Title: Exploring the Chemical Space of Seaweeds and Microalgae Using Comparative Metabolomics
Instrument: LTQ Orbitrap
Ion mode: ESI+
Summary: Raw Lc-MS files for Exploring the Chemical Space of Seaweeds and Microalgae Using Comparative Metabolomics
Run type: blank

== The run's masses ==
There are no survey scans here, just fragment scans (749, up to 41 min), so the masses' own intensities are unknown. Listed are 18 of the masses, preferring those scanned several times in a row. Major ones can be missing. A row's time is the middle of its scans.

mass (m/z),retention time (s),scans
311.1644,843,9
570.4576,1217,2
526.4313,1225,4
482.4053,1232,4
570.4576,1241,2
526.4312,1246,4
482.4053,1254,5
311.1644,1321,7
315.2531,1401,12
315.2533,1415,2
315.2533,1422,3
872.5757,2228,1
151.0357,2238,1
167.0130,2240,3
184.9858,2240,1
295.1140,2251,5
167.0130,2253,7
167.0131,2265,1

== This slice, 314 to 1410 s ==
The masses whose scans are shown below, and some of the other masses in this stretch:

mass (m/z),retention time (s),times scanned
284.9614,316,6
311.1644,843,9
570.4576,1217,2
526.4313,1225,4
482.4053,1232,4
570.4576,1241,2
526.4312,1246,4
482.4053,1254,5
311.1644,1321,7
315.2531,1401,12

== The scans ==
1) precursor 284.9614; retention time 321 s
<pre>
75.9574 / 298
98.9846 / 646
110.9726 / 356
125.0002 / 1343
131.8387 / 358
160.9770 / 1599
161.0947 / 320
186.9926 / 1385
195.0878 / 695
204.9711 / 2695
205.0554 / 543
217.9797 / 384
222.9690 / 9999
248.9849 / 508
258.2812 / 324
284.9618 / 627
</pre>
Level 3: C6H12Cl3O4P | [M+H]+ | Tris(2-chloroethyl) phosphate or isomer | O=P(OCCCl)(OCCCl)OCCCl. (Organic acids and derivatives / Organic phosphoric acids and derivatives).
Peak formulas, by exact mass:
  284.9618 = C6H13Cl3O4P+ (precursor)
  248.9849 = C6H12Cl2O4P+ (loss of HCl)

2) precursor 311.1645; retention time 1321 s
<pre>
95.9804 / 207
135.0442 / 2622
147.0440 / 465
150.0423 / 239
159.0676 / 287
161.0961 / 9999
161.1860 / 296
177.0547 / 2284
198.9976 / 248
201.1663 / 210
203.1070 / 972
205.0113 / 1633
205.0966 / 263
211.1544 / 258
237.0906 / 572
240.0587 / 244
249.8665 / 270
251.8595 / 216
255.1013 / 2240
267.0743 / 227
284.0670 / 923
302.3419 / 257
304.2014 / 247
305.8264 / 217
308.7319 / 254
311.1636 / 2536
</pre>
Level 3: C20H22O3 | [M+H]+ | Avobenzone or isomer | COc1ccc(C(=O)CC(=O)c2ccc(C(C)(C)C)cc2)cc1.
Peak formulas, by exact mass:
  311.1636 = C20H23O3+ (precursor)
  255.1013 = C16H15O3+ (loss of C4H8)
  237.0906 = C16H13O2+ (loss of C4H10O)
  203.1070 = C13H15O2+ (loss of C7H8O)
  177.0547 = C10H9O3+ (loss of C10H14)
  161.0961 = C11H13O+ (loss of C9H10O2)
  147.0440 = C9H7O2+ (loss of C11H16O)
  135.0442 = C8H7O2+ (loss of C12H16O)

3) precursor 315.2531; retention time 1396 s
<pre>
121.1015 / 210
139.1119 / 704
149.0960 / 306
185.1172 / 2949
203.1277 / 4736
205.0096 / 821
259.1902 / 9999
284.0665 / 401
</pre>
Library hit: Dibutyl sebacate; C18H34O4; [M+H]+; CCCCOC(=O)CCCCCCCCC(=O)OCCCC.
Peak formulas, by exact mass:
  259.1902 = C14H27O4+ (*OC(=O)CCCCCCCCC(=O)OCCCC)
  203.1277 = C10H19O4+ (loss of C8H16)
  185.1172 = C10H17O3+ (loss of C8H18O)
  149.0960 = C10H13O+
  139.1119 = C9H15O+ (loss of C9H20O3)
  121.1015 = C9H13+

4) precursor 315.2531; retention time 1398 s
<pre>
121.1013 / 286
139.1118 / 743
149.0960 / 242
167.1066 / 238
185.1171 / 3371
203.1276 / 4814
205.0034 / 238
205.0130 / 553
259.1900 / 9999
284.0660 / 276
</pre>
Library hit: Dibutyl sebacate; C18H34O4; [M+H]+; CCCCOC(=O)CCCCCCCCC(=O)OCCCC. Class: Fatty Acyls.
Peak formulas, by exact mass:
  259.1900 = C14H27O4+ (*OC(=O)CCCCCCCCC(=O)OCCCC)
  203.1276 = C10H19O4+ (loss of C8H16)
  185.1171 = C10H17O3+ (loss of C8H18O)
  167.1066 = C10H15O2+
  149.0960 = C10H13O+
  139.1118 = C9H15O+ (loss of C9H20O3)
  121.1013 = C9H13+

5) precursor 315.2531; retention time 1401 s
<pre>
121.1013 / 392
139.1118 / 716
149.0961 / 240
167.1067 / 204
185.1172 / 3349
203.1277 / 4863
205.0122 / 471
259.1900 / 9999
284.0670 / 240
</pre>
Dibutyl sebacate, C18H34O4, [M+H]+, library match (level 2). SMILES CCCCOC(=O)CCCCCCCCC(=O)OCCCC.
Peak formulas, by exact mass:
  259.1900 = C14H27O4+ (*OC(=O)CCCCCCCCC(=O)OCCCC)
  203.1277 = C10H19O4+ (loss of C8H16)
  185.1172 = C10H17O3+ (loss of C8H18O)
  167.1067 = C10H15O2+
  149.0961 = C10H13O+
  139.1118 = C9H15O+ (loss of C9H20O3)
  121.1013 = C9H13+

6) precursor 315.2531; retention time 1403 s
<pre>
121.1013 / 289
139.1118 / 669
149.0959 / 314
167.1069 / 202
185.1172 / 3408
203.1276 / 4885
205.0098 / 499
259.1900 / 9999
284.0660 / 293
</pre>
[M+H]+, C18H34O4, CCCCOC(=O)CCCCCCCCC(=O)OCCCC, Dibutyl sebacate [level 2]. Compound class: Fatty Acyls.
Peak formulas, by exact mass:
  259.1900 = C14H27O4+ (*OC(=O)CCCCCCCCC(=O)OCCCC)
  203.1276 = C10H19O4+ (loss of C8H16)
  185.1172 = C10H17O3+ (loss of C8H18O)
  167.1069 = C10H15O2+
  149.0959 = C10H13O+
  139.1118 = C9H15O+ (loss of C9H20O3)
  121.1013 = C9H13+

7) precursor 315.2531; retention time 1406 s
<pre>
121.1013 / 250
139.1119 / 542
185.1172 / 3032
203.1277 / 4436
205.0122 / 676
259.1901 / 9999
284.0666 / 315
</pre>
[M+H]+ of Dibutyl sebacate (C18H34O4); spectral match. CCCCOC(=O)CCCCCCCCC(=O)OCCCC. Class: Lipids and lipid-like molecules > Fatty Acyls.
Peak formulas, by exact mass:
  259.1901 = C14H27O4+ (*OC(=O)CCCCCCCCC(=O)OCCCC)
  203.1277 = C10H19O4+ (loss of C8H16)
  185.1172 = C10H17O3+ (loss of C8H18O)
  139.1119 = C9H15O+ (loss of C9H20O3)
  121.1013 = C9H13+

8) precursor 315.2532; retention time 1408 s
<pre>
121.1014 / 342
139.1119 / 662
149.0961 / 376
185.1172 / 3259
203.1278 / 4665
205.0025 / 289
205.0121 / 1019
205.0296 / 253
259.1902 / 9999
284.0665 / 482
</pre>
C18H34O4, [M+H]+: Dibutyl sebacate or an isomer (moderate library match). CCCCOC(=O)CCCCCCCCC(=O)OCCCC. Belongs to Lipids and lipid-like molecules > Fatty Acyls.
Peak formulas, by exact mass:
  259.1902 = C14H27O4+ (loss of C4H8)
  203.1278 = C10H19O4+ (loss of C8H16)
  185.1172 = C10H17O3+ (loss of C8H18O)
  149.0961 = C10H13O+
  139.1119 = C9H15O+ (loss of C9H20O3)
  121.1014 = C9H13+

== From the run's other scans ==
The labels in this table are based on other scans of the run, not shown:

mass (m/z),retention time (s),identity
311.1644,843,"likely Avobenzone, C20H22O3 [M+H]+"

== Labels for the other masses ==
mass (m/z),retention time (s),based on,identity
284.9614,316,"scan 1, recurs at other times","tentatively Tris(2-chloroethyl) phosphate or an isomer, C6H12Cl3O4P [M+H]+, usually a lab contaminant (perhaps background, or a peak's tail)"
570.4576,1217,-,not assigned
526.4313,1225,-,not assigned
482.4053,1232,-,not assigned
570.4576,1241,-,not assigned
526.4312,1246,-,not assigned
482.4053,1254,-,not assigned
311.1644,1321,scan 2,"tentatively Avobenzone or an isomer, C20H22O3 [M+H]+"
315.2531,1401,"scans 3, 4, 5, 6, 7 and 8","putatively Dibutyl sebacate, C18H34O4 [M+H]+, usually a lab contaminant"